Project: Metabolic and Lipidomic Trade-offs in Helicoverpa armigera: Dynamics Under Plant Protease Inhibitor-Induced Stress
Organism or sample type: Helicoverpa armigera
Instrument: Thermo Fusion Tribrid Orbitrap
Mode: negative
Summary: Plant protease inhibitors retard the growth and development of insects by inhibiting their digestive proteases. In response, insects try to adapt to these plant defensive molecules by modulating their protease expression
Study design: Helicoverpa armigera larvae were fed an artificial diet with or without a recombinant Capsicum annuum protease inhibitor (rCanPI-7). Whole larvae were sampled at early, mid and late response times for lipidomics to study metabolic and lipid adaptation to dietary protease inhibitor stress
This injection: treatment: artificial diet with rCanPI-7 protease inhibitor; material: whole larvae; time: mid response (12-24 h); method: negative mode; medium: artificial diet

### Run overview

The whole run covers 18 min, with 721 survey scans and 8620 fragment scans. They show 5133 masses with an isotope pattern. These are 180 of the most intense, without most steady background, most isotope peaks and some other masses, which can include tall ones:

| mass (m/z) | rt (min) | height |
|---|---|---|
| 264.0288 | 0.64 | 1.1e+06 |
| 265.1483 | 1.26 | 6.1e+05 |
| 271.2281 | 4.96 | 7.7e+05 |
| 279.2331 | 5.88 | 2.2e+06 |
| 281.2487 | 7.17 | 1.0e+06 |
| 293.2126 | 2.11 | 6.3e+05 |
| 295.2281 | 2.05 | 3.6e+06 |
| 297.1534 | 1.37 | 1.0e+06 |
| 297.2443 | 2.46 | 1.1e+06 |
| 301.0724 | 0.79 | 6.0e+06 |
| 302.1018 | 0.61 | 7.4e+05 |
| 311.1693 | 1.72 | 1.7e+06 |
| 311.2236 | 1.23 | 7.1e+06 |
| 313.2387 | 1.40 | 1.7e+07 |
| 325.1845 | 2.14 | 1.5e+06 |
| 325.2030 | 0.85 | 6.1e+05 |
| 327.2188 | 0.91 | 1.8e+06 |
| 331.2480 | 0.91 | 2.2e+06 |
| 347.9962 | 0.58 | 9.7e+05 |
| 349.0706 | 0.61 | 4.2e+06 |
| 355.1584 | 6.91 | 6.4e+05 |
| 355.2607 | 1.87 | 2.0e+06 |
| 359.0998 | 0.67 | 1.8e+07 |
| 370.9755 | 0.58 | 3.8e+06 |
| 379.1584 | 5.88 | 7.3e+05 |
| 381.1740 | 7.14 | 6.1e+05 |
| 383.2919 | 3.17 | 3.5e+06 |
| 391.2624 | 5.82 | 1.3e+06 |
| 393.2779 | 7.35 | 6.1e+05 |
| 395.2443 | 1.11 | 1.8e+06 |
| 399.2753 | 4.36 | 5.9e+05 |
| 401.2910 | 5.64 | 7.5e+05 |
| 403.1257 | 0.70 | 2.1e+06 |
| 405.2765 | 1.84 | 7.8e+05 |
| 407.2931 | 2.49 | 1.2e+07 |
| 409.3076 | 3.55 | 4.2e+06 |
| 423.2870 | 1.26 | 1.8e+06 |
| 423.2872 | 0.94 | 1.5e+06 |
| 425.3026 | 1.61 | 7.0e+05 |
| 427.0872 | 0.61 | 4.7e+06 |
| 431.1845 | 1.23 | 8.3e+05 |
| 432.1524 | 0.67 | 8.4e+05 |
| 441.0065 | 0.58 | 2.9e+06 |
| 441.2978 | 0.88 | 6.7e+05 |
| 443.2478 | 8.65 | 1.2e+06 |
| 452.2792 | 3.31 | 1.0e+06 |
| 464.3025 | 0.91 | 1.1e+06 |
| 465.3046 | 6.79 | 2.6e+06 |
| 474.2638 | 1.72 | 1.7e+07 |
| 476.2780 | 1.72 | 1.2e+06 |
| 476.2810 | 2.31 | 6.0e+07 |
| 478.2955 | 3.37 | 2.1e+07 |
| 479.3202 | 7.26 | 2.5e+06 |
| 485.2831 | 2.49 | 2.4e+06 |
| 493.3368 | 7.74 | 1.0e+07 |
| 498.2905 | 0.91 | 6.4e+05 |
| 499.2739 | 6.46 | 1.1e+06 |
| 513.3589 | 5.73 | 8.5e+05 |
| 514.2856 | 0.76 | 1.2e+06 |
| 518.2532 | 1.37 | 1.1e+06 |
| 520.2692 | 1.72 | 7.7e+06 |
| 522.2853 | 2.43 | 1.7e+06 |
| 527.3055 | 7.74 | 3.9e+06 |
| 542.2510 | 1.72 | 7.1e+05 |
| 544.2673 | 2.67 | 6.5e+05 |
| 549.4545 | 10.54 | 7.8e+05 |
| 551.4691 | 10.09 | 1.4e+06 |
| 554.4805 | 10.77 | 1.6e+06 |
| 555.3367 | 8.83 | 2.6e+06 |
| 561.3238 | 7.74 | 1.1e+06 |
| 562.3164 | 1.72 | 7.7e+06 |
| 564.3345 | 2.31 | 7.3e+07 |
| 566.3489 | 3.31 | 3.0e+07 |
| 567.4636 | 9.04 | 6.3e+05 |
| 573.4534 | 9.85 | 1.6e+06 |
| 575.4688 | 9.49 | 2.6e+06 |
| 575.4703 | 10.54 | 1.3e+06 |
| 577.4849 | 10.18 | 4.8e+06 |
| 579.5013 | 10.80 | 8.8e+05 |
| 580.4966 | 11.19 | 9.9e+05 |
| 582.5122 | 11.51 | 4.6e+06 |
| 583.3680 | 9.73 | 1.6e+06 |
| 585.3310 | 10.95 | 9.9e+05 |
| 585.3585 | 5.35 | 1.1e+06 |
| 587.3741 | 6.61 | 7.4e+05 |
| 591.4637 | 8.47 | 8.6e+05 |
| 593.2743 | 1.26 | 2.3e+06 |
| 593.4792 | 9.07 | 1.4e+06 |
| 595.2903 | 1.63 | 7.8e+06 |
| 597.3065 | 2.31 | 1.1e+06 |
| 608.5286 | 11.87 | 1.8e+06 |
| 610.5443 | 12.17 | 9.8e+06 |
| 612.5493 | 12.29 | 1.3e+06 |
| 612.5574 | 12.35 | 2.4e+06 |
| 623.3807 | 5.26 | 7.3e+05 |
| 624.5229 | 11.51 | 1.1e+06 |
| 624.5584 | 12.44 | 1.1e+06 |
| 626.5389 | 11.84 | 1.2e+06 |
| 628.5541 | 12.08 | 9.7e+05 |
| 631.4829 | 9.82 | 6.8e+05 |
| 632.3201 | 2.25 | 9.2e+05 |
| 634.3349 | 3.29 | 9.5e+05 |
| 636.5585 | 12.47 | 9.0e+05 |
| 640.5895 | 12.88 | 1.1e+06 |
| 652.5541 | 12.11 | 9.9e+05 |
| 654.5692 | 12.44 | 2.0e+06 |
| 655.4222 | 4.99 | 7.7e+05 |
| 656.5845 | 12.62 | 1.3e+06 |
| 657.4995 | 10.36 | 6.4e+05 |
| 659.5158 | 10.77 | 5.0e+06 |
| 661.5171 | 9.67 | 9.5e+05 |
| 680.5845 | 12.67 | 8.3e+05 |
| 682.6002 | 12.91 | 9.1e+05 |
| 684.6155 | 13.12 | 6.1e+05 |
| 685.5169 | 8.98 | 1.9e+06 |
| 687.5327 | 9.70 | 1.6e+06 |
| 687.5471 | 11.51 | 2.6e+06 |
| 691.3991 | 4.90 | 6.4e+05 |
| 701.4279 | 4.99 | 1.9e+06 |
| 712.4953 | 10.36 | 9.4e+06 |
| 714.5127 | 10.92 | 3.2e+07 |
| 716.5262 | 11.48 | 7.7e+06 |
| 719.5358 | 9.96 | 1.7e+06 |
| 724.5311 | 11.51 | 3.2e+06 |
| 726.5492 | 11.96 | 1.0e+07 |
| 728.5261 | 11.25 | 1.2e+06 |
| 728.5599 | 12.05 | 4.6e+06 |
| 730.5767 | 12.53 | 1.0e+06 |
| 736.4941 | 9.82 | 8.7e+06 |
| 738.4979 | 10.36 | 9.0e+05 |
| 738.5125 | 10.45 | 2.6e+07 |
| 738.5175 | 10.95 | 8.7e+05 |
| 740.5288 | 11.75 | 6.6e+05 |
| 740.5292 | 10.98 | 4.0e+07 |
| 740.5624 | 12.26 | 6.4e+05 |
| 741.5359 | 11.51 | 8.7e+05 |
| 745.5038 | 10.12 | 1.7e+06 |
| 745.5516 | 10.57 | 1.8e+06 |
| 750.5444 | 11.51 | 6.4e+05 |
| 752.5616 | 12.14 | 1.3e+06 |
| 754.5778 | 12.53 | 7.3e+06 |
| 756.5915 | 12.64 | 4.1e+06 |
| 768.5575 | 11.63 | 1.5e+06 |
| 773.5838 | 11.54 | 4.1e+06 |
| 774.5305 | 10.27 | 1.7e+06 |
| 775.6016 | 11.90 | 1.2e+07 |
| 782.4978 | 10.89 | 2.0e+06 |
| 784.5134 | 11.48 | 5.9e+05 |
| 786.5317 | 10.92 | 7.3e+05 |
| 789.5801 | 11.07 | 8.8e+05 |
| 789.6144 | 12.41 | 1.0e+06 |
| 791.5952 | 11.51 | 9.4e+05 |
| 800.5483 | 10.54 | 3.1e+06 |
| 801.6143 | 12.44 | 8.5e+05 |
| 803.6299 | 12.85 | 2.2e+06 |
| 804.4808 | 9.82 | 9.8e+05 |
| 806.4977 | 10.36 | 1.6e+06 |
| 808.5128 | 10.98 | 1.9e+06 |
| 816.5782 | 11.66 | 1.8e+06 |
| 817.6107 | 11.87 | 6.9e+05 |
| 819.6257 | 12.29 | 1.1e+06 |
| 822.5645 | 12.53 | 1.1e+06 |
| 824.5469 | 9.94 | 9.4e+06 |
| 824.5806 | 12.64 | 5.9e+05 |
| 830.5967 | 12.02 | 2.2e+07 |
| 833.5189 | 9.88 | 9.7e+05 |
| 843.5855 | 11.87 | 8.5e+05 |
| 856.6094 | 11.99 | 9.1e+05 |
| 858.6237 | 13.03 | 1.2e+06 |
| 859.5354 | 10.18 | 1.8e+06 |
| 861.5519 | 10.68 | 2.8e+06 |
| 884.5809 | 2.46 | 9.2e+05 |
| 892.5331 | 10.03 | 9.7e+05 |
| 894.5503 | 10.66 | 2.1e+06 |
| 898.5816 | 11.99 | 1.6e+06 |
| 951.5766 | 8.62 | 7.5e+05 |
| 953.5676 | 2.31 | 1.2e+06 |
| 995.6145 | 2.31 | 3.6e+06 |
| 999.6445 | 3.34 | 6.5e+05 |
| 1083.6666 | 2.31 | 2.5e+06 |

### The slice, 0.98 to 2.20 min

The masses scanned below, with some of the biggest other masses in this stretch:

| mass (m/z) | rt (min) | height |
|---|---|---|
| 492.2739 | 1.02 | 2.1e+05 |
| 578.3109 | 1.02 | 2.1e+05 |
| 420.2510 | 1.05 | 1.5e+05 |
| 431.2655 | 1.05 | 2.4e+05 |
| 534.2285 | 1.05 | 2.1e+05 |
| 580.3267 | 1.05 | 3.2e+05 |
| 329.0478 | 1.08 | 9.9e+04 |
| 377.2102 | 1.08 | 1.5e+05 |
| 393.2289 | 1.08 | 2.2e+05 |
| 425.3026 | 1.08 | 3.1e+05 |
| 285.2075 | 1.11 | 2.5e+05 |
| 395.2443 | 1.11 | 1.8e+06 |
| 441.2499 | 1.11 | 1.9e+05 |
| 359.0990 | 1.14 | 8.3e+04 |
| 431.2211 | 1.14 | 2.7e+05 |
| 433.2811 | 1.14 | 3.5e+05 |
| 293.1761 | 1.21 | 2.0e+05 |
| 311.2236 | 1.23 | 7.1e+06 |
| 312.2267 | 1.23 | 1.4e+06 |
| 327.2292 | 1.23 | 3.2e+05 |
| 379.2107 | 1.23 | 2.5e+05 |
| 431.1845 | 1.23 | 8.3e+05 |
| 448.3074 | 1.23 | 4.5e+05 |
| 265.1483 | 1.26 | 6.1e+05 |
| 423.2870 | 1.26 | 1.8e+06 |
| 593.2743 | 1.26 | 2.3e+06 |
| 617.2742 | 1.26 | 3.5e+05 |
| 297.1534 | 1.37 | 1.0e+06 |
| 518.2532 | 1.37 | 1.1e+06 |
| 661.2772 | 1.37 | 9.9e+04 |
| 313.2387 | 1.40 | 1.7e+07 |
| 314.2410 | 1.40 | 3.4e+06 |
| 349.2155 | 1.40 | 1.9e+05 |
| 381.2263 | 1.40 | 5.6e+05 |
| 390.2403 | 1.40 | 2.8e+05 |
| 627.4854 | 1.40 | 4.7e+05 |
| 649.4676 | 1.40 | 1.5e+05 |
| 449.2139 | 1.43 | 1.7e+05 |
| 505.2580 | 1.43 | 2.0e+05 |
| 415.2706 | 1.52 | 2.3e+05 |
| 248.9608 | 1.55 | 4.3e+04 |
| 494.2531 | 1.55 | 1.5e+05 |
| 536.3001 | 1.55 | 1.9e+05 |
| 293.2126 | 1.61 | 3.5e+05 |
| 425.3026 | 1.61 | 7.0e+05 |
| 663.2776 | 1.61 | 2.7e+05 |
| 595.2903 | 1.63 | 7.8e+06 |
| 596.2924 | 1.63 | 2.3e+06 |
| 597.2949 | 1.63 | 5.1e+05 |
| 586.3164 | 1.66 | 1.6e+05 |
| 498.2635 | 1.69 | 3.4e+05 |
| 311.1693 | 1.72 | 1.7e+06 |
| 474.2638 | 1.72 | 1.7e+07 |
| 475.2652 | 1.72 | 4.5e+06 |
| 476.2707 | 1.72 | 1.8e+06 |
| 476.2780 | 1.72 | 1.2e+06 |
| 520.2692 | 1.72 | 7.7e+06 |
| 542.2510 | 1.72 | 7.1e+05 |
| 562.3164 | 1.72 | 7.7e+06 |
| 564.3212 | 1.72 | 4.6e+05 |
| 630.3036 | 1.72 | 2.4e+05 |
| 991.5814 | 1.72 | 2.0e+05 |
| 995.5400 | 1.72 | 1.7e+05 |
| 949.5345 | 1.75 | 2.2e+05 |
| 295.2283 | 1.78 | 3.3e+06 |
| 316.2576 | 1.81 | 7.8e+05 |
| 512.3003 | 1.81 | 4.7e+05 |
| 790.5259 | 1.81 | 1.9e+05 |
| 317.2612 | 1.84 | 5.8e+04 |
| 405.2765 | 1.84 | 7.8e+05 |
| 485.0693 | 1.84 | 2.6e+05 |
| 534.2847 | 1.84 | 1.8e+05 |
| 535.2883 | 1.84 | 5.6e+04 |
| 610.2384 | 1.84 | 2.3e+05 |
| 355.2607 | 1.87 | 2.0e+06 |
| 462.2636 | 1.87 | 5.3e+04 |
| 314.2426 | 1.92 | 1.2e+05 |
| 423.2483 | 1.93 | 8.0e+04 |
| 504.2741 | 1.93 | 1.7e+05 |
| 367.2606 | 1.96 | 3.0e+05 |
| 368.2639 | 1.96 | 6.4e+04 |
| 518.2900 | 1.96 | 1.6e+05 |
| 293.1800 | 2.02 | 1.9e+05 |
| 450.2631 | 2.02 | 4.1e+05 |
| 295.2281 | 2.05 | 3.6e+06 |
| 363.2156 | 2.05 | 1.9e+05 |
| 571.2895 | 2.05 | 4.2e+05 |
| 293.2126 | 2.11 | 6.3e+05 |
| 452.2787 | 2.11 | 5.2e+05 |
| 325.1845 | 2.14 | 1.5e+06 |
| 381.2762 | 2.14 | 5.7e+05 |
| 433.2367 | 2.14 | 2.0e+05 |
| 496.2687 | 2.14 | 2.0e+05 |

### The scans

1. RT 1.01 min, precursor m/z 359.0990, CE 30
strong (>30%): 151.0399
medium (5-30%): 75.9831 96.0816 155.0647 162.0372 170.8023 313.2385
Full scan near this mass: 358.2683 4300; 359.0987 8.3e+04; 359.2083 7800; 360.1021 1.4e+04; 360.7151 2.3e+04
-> Best ion formula, uncertain: C15H19O10-. A better scan would help confirm this. Confidence 0.81.
Possible structures for C14H18O8 [M+HCOO]- (probability): COC(=O)c1ccc(OC2OC(CO)C(O)C(O)C2O)cc1, p=13%; COC(=O)c1ccccc1OC1OC(CO)C(O)C(O)C1O, p=3%; something else, p=84%
Peaks: 151.0399 = C8H7O3-

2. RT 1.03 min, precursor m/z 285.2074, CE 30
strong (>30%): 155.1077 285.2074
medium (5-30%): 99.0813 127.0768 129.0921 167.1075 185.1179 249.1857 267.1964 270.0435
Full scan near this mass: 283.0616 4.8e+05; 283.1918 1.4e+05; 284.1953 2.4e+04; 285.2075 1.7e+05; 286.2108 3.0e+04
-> Composition C16H29O4-; not identified further. Confidence 1.00.
Peaks: 285.2074 = C16H29O4- (precursor); 267.1964 = C16H27O3- (H2O lost); 249.1857 = C16H25O2- (2 H2O lost); 185.1179 = C10H17O3-; 167.1075 = C10H15O2-; 155.1077 = C9H15O2-; 129.0921 = C7H13O2-; 127.0768 = C7H11O2-; 99.0813 = C6H11O-

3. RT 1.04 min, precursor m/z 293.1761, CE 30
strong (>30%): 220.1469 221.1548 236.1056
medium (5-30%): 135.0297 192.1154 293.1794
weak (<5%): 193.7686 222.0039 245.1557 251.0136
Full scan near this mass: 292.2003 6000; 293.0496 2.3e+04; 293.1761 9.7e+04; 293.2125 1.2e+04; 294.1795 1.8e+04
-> Formula only (level 4): ion C17H25O4-; adduct uncertain.
Peaks: 293.1794 = C17H25O4- (precursor); 245.1557 = C16H21O2- (CH4O2 lost); 236.1056 = C13H16O4-•; 221.1548 = C14H21O2- (C3H4O2 lost); 220.1469 = C14H20O2-•

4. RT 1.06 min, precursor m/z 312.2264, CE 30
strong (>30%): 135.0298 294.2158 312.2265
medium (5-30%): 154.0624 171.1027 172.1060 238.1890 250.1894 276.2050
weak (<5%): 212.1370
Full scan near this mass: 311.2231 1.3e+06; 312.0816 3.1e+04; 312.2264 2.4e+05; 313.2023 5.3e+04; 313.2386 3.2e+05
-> Composition C18H31O4-; not identified further. The selected precursor is its M+1 isotope peak.

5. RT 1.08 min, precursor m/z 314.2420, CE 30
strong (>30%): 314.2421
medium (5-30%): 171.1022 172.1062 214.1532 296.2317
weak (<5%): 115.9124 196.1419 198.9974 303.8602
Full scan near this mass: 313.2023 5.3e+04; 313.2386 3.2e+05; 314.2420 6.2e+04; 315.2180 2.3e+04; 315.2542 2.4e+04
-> Composition C18H33O4-; not identified further. The selected precursor is its M+1 isotope peak.

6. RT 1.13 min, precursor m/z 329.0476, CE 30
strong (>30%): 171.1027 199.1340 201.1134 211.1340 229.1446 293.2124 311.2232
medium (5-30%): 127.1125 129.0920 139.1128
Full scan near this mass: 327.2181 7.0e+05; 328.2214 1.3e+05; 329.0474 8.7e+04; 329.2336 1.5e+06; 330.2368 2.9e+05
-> No confident formula. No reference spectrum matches. The spectrum may be mixed.

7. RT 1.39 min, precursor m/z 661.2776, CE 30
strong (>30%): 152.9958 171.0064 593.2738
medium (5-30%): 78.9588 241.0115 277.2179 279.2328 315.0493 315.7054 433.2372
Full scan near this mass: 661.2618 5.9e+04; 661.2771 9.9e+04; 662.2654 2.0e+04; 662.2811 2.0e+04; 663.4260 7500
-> Candidate ion formulas, none certain: C27H51O14P2-, score 0.68; C34H46O11P-, score 0.22. Top candidate: [M-H]- of C27H52O14P2. Under C27H51O14P2-: assigned ions: 433.2372 C21H38O7P-, 279.2328 C18H31O2-, 277.2179 C18H29O2-, 241.0115 C6H10O8P-, 171.0064 C3H8O6P-, 152.9958 C3H6O5P-, 78.9588 O3P-. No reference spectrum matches.

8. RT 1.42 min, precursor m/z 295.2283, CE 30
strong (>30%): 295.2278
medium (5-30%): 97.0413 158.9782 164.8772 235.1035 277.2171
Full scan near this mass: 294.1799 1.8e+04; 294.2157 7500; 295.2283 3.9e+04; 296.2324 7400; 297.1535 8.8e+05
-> Best ion formula, uncertain: C18H31O3-.

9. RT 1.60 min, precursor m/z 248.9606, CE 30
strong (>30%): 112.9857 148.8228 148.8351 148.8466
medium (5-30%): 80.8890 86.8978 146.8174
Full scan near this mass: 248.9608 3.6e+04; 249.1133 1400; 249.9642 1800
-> Reads as inorganic or metal-containing ion. Confidence 0.80.

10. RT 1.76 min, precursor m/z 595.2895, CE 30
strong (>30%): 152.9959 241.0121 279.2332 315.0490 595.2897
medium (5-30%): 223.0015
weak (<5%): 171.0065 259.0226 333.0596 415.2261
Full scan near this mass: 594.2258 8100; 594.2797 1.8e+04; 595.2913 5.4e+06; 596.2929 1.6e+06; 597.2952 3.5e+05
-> lysophosphatidylinositol; LPI 18:2; C27H49O12P; [M-H]-.
Peaks: 595.2897 = C27H48O12P- (precursor); 315.0490 = C9H16O10P-; 279.2332 = C18H31O2-; 241.0121 = C6H10O8P-; 223.0015 = C6H8O7P-; 152.9959 = C3H6O5P-

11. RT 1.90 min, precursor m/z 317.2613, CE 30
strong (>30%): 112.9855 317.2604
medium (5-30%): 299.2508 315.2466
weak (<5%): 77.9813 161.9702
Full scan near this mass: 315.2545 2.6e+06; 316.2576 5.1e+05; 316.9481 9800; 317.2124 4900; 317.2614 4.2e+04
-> Best ion formula, uncertain: C18H35O4-. The selected precursor is its M+2 isotope peak.

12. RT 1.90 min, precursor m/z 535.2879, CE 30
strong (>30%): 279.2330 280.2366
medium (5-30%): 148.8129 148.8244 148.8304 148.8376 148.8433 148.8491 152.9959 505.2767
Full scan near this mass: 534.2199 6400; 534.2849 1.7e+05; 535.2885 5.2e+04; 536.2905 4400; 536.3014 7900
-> Best ion formula, uncertain: C25H45NO9P-. The selected precursor is its M+1 isotope peak.

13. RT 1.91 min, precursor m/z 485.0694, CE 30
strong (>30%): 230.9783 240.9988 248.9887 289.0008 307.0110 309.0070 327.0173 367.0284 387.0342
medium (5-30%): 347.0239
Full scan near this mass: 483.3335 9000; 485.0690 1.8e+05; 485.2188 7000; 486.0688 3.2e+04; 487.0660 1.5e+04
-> Candidate ion formulas, none certain: C19H21N2O9S2-, score 0.11. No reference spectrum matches.

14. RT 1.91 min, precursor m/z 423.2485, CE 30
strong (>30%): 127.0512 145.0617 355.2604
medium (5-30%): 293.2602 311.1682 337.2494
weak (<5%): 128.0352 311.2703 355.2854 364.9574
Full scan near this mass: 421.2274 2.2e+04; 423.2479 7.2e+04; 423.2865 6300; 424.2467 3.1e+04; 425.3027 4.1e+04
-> Likely Gln-C14:0, CCCCCCCCCCCCCC(=O)NC(CCC(N)=O)C(=O)O or a close isomer (C19H36N2O4, [M-H+HCOONa]-). Confidence 0.70. Likely class: Carboxylic acids and derivatives. Another ion of the same compound would help confirm this.
Peaks: 355.2604 = C19H35N2O4- (CHNaO2 lost); 337.2494 = C19H33N2O3- (CH3NaO3 lost); 311.2703 = C18H35N2O2-; 293.2602 = C18H33N2O-; 145.0617 = C5H9N2O3-; 127.0512 = C5H7N2O2-

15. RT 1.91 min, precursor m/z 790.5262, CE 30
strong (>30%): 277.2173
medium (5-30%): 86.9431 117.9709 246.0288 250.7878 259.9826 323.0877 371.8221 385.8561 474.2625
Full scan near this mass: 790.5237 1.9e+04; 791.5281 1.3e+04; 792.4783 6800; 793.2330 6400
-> Best ion formula, uncertain: C41H77NO11P-. A better scan would help confirm this. Confidence 0.73.
Peaks: 474.2625 = C23H41NO7P-; 277.2173 = C18H29O2-; 259.9826 = C4H7NO10P-; 117.9709 = C2HNO3P-

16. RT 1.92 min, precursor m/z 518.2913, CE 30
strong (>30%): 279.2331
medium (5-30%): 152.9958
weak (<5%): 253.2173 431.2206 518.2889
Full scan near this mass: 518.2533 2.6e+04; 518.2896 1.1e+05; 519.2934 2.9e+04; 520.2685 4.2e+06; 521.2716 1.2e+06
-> Likely the lipid PE 20:2 (C25H46NO8P, [M-H]-). Confidence 0.79.
Peaks: 518.2889 = C25H45NO8P- (precursor); 279.2331 = C18H31O2-; 152.9958 = C3H6O5P-

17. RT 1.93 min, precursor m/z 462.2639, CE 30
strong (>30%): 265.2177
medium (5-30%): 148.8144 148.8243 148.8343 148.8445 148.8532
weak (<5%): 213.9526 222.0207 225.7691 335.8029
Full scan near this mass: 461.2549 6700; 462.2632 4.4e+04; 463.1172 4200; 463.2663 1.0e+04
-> Tentatively the lipid LPE 17:2 (C22H42NO7P, [M-H]-). Confidence 0.58.
Peaks: 265.2177 = C17H29O2-

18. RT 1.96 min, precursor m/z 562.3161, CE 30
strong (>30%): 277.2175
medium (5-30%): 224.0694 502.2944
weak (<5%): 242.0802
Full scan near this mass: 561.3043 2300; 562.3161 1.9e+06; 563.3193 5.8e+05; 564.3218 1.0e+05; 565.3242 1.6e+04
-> Fragments are those of a lysophosphatidylcholine. Mass fits LPC 18:3, C26H48NO7P, as [M+HCOO]-.
Peaks: 502.2944 = C25H45NO7P- (C2H4O2 lost); 277.2175 = C18H29O2-; 224.0694 = C7H15NO5P-

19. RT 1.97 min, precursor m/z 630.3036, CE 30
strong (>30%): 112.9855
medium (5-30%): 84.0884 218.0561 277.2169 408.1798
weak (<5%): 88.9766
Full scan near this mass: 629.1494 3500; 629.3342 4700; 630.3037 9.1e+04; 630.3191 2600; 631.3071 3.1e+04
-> Elutes with scan 18, and together they fit one molecule, C26H48NO7P, as [M+HCOO]- there and [M+HCOO+HCOONa]- here. So this ion is probably C28H50NNaO11P-.
Peaks: 408.1798 = C17H31NO8P-; 277.2169 = C18H29O2-; 218.0561 = C6H14NNaO4P-; 112.9855 = C2H2NaO4-

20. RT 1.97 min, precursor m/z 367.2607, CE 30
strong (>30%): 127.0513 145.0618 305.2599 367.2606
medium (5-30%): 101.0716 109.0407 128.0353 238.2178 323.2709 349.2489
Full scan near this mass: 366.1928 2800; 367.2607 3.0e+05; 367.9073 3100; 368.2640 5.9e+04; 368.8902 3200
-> Tentatively the lipid FA 15:1 amide of glutamine (C20H36N2O4, [M-H]-). Confidence 0.62.
Peaks: 367.2606 = C20H35N2O4- (precursor); 349.2489 = C20H33N2O3- (H2O lost); 323.2709 = C19H35N2O2- (CO2 lost); 305.2599 = C19H33N2O- (CH2O3 lost); 238.2178 = C15H28NO-; 145.0618 = C5H9N2O3-; 128.0353 = C5H6NO3-; 127.0513 = C5H7N2O2-; 109.0407 = C5H5N2O-; 101.0716 = C4H9N2O-

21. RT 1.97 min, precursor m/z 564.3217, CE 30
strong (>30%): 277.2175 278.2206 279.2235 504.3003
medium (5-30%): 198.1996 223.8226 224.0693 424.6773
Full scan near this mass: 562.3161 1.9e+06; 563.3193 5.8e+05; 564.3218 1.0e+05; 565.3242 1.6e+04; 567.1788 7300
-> Best ion formula, uncertain: C27H49NO9P-. The selected precursor is its M+2 isotope peak.

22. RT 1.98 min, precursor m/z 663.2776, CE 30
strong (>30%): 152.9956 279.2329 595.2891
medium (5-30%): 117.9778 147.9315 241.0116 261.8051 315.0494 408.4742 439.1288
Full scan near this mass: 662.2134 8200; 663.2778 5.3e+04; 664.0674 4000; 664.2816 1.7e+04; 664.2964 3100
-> This mass peaks at the same time as that of scan 10, and the two masses fit one molecule, C27H49O12P, as [M-H]- there and [M-H+HCOONa]- here. Tentatively the lipid LPI 18:2 (C27H49O12P, [M-H+HCOONa]-). Another ion of the same compound would help confirm this. Confidence 0.62.
Peaks: 279.2329 = C18H31O2-

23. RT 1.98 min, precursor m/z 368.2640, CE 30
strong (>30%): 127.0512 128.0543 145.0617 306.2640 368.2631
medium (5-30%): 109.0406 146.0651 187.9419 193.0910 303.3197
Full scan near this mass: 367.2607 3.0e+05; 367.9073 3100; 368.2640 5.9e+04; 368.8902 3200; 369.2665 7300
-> Tentatively the lipid FA 15:1 amide of glutamine (C20H36N2O4, [M-H]-). The selected precursor is its M+1 isotope peak. Confidence 0.57.

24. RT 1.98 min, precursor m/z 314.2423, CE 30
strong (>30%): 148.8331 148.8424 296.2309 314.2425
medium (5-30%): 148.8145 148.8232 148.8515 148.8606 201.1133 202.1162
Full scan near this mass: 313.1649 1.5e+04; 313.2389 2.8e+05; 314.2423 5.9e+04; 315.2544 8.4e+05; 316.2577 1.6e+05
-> Composition C18H33O4-; not identified further. The selected precursor is its M+1 isotope peak.

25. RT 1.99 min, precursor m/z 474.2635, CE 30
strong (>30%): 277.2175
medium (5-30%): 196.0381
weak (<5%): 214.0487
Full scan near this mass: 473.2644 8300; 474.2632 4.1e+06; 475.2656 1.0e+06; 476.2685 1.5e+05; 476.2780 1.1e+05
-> Tentatively the lipid LPE 18:3 (C23H42NO7P, [M-H]-). Confidence 0.51.
Peaks: 277.2175 = C18H29O2-; 196.0381 = C5H11NO5P-

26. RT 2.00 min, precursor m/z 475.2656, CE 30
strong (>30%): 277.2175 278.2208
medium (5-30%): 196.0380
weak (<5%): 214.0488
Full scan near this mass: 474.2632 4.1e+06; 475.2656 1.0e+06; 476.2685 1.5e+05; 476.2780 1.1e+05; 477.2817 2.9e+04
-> Composition C23H41NO7P-; not identified further. The selected precursor is its M+1 isotope peak.

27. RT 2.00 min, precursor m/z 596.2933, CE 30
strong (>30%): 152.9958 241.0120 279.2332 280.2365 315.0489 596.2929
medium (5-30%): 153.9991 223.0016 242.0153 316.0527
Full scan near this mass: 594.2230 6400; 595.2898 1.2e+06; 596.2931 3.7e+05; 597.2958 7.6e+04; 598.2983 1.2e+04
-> Composition C27H48O12P-; not identified further. Confidence 0.98. Likely class: Glycerophospholipids. The selected precursor is its M+1 isotope peak.

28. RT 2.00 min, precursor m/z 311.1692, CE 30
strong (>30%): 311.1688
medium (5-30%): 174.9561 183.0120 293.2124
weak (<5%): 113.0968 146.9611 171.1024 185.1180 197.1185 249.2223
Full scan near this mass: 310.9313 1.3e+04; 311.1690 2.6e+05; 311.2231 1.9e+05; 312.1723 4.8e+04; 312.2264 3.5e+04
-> Ion C17H27O3S-, likely [M-H]- of C17H28O3S; structure open. Confidence 0.93. Likely class: Benzene and substituted derivatives.
Peaks: 311.1688 = C17H27O3S- (precursor); 197.1185 = C11H17O3-; 185.1180 = C10H17O3-; 183.0120 = C8H7O3S-; 171.1024 = C9H15O3-; 113.0968 = C7H13O-

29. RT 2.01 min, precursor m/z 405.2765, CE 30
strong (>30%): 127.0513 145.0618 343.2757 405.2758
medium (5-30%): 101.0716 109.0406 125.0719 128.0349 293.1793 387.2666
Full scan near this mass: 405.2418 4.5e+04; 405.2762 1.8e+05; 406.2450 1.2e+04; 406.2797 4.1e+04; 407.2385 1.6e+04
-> Likely the lipid FA 18:3 amide of glutamine (C23H38N2O4, [M-H]-). Confidence 0.72.
Peaks: 405.2758 = C23H37N2O4- (precursor); 387.2666 = C23H35N2O3- (H2O lost); 343.2757 = C22H35N2O- (CH2O3 lost); 293.1793 = C20H23NO-•; 145.0618 = C5H9N2O3-; 128.0349 = C5H6NO3-; 127.0513 = C5H7N2O2-; 125.0719 = C6H9N2O-; 109.0406 = C5H5N2O-; 101.0716 = C4H9N2O-

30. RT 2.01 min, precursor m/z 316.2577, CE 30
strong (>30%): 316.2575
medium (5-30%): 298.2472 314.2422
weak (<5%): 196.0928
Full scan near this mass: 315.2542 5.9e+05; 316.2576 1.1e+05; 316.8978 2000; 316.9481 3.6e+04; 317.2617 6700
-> Composition C18H35O4-; not identified further. The selected precursor is its M+1 isotope peak.

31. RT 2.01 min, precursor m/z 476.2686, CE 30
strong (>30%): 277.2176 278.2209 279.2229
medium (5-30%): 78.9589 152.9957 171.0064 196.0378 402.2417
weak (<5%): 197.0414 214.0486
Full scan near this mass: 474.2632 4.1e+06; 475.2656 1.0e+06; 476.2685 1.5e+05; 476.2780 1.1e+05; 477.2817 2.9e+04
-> Composition C23H41NO7P-; not identified further. The selected precursor is its M+2 isotope peak.

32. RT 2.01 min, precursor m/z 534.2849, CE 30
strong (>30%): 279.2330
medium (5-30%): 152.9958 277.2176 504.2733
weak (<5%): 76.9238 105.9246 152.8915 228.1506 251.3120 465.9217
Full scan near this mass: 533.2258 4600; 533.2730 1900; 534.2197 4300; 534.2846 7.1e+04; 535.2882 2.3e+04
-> Best ion formula, uncertain: C23H46NNaO9P-. Another ion of the same compound would help confirm this. Confidence 0.79.
Peaks: 504.2733 = C22H44NNaO8P- (CH2O lost); 279.2330 = C18H31O2-; 277.2176 = C18H29O2-

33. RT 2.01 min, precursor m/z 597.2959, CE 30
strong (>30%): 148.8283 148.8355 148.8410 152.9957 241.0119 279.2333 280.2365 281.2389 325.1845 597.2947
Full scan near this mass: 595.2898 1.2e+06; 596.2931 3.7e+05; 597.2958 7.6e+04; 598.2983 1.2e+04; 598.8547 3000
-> Best ion formula, uncertain: C27H48O12P-. The selected precursor is its M+2 isotope peak.

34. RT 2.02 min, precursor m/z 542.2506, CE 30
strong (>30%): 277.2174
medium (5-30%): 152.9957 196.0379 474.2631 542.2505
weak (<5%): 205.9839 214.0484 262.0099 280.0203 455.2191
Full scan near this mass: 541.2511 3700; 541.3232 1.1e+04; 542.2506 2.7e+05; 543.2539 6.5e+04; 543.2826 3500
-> Elutes with scan 25, and the two masses fit one molecule, C23H42NO7P, as [M-H]- there and [M-H+HCOONa]- here. Tentatively the lipid LPE 18:3 (C23H42NO7P, [M-H+HCOONa]-). Another ion of the same compound would help confirm this. Confidence 0.70.
Peaks: 542.2505 = C24H42NNaO9P- (precursor); 474.2631 = C23H41NO7P- (CHNaO2 lost); 277.2174 = C18H29O2-

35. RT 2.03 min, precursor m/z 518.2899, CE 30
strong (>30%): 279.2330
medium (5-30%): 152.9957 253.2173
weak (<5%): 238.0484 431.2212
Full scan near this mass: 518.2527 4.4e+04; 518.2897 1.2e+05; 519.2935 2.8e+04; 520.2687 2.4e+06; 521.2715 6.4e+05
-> Likely the lipid PE 20:2 (C25H46NO8P, [M-H]-). Confidence 0.80.
Peaks: 279.2330 = C18H31O2-; 253.2173 = C16H29O2-; 152.9957 = C3H6O5P-

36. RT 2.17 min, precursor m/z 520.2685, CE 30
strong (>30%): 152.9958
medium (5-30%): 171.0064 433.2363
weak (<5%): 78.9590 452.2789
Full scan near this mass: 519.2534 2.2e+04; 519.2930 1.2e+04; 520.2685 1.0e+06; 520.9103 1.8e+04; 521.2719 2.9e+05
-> Elutes with scan 25, and together they fit one molecule, C23H42NO7P, as [M-H]- there and [M+HCOO]- here. From this scan alone: C24H44NO9P, seen as [M-H]-: LPS 18:2. Belongs to lysophosphatidylserine.
Peaks: 433.2363 = C21H38O7P- (C3H5NO2 lost); 171.0064 = C3H8O6P-; 152.9958 = C3H6O5P-; 78.9590 = O3P-

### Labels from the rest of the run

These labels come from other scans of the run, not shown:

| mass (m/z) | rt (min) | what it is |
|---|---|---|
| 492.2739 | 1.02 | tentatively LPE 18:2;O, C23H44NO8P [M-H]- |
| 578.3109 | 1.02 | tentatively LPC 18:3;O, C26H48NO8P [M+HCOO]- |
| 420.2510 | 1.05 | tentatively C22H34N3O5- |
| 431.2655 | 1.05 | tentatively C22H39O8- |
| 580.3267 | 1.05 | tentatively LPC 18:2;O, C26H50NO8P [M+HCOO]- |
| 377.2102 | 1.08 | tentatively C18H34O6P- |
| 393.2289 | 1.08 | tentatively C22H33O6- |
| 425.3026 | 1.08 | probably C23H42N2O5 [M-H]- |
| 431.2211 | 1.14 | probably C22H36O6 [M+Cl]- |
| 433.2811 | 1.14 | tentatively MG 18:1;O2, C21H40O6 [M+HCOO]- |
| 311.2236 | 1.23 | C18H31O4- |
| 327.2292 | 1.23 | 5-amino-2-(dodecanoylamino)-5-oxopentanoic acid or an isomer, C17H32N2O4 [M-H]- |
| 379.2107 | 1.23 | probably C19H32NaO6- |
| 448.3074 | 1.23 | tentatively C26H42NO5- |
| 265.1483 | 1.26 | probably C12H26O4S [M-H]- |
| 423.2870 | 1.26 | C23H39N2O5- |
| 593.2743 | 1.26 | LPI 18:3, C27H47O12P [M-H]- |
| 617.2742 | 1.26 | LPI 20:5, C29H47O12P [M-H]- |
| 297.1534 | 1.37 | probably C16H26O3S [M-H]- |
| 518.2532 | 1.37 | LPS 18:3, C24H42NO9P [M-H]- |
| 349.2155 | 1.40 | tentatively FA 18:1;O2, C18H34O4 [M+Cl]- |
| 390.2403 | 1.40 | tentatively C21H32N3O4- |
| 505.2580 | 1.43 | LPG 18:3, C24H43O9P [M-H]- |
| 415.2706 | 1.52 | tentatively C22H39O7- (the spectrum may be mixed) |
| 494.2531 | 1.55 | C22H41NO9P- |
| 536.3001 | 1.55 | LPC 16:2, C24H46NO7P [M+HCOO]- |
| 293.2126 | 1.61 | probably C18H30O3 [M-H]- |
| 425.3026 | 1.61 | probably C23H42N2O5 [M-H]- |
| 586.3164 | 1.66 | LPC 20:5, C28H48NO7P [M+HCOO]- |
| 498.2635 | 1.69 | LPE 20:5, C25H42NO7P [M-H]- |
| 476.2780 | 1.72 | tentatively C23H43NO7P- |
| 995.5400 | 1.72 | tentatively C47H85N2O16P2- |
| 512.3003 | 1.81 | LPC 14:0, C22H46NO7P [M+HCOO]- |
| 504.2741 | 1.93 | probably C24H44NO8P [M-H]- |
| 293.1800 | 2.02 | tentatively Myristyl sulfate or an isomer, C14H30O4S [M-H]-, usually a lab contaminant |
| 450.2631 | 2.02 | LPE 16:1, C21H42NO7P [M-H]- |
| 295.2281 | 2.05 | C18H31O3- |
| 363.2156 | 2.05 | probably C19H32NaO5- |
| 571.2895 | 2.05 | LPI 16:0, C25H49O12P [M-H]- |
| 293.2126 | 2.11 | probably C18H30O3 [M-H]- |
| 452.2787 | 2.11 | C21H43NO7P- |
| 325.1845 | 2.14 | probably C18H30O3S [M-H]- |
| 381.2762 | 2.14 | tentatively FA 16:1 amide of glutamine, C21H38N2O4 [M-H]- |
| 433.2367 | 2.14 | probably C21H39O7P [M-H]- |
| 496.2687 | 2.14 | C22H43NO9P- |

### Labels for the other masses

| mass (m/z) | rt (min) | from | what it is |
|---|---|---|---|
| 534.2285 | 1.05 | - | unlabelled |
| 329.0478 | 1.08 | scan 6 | unlabelled |
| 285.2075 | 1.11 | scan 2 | C16H29O4- |
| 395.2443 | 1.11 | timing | probably [M-H]- of the molecule that gives 431.2211 (C22H36O6) |
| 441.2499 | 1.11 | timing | probably [M+HCOO]- of the molecule that gives 431.2211 (C22H36O6) |
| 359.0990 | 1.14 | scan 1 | tentatively C15H19O10- |
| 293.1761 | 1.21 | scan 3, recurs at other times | C17H25O4- (perhaps background, or a peak's tail) |
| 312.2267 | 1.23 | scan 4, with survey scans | probably an isotope peak of 311.2236 |
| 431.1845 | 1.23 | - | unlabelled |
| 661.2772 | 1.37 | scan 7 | unlabelled |
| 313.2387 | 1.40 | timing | probably [M-H]- of the molecule that gives 349.2155 (tentatively FA 18:1;O2) |
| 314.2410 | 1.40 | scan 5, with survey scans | probably an isotope peak of 313.2387 |
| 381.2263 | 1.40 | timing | probably [M-H+HCOONa]- of the molecule that gives 349.2155 (tentatively FA 18:1;O2) |
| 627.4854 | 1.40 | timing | probably [2M-H]- of the molecule that gives 349.2155 (tentatively FA 18:1;O2) |
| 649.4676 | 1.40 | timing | probably [2M+Na-2H]- of the molecule that gives 349.2155 (tentatively FA 18:1;O2) |
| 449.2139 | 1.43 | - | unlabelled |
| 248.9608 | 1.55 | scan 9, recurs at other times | probably an inorganic or metal-containing ion (perhaps background, or a peak's tail) |
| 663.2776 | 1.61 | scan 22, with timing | probably [M-H+HCOONa]- of the molecule that gives 595.2903 (LPI 18:2) |
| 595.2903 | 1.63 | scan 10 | LPI 18:2, C27H49O12P [M-H]- |
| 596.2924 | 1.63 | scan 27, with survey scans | probably an isotope peak of 595.2903 |
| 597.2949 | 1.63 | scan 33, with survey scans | probably an isotope peak of 595.2903 |
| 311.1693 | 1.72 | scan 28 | probably C17H28O3S [M-H]- |
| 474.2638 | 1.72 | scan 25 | tentatively LPE 18:3, C23H42NO7P [M-H]- |
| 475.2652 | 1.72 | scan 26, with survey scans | probably an isotope peak of 474.2638 |
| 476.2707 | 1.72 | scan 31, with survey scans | probably an isotope peak of 474.2638 |
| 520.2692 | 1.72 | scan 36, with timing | putatively LPS 18:2, C24H44NO9P [M-H]-, though it may just be [M+HCOO]- of the molecule that gives 474.2638 (tentatively LPE 18:3) |
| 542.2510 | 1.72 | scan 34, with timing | tentatively LPE 18:3, C23H42NO7P [M-H+HCOONa]-, though it may just be [M+Na-2H]- of the molecule that gives 520.2692 (putatively LPS 18:2) |
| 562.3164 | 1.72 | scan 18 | LPC 18:3, C26H48NO7P [M+HCOO]- |
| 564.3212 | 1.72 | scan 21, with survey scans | probably an isotope peak of 562.3164 |
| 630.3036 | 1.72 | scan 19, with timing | probably [M+HCOO+HCOONa]- of the molecule that gives 562.3164 (LPC 18:3) |
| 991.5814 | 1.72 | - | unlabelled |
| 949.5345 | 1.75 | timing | probably [2M-H]- of the molecule that gives 474.2638 (tentatively LPE 18:3) |
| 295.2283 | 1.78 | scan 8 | tentatively C18H31O3- |
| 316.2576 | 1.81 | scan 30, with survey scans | probably an isotope peak of 315.2544 |
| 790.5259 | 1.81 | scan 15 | tentatively C41H77NO11P- |
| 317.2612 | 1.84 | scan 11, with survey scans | probably an isotope peak of 315.2544 |
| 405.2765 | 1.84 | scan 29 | likely FA 18:3 amide of glutamine, C23H38N2O4 [M-H]- |
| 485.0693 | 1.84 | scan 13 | unlabelled |
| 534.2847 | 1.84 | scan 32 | tentatively C23H46NNaO9P- |
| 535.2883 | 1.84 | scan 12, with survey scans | probably an isotope peak of 534.2847 |
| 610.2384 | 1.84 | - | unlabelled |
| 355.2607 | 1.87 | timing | probably [M-H]- of the molecule that gives 423.2483 (likely Gln-C14:0 or an isomer) |
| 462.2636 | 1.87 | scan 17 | tentatively LPE 17:2, C22H42NO7P [M-H]- |
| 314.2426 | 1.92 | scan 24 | perhaps an isotope peak of C18H33O4- |
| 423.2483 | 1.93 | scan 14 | likely Gln-C14:0 or an isomer, C19H36N2O4 [M-H+HCOONa]- |
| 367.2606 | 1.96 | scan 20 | tentatively FA 15:1 amide of glutamine, C20H36N2O4 [M-H]- |
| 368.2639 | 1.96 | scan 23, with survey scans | probably an isotope peak of 367.2606 |
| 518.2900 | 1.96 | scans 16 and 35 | likely PE 20:2, C25H46NO8P [M-H]- |

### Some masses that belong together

- At 1.14 min, 3 masses probably come from one molecule, C22H36O6: 431.2211 [M+Cl]-, 395.2443 [M-H]- and 441.2499 [M+HCOO]-.
- At 1.40 min, 5 masses probably come from one molecule, tentatively FA 18:1;O2 (C18H34O4): 349.2155 [M+Cl]-, 313.2387 [M-H]-, 381.2263 [M-H+HCOONa]-, 627.4854 [2M-H]- and 649.4676 [2M+Na-2H]-.
- At 1.63 min, 2 masses probably come from one molecule, LPI 18:2 (C27H49O12P): 595.2903 [M-H]- and 663.2776 [M-H+HCOONa]-.
- At 1.72 min, 2 masses probably come from one molecule, LPC 18:3 (C26H48NO7P): 562.3164 [M+HCOO]- and 630.3036 [M+HCOO+HCOONa]-.
- At 1.72 min, 2 masses probably come from one molecule, tentatively LPE 18:3 (C23H42NO7P): 474.2638 [M-H]- and 949.5345 [2M-H]-.
- At 1.93 min, 2 masses probably come from one molecule, likely Gln-C14:0 or an isomer (C19H36N2O4): 423.2483 [M-H+HCOONa]- and 355.2607 [M-H]-.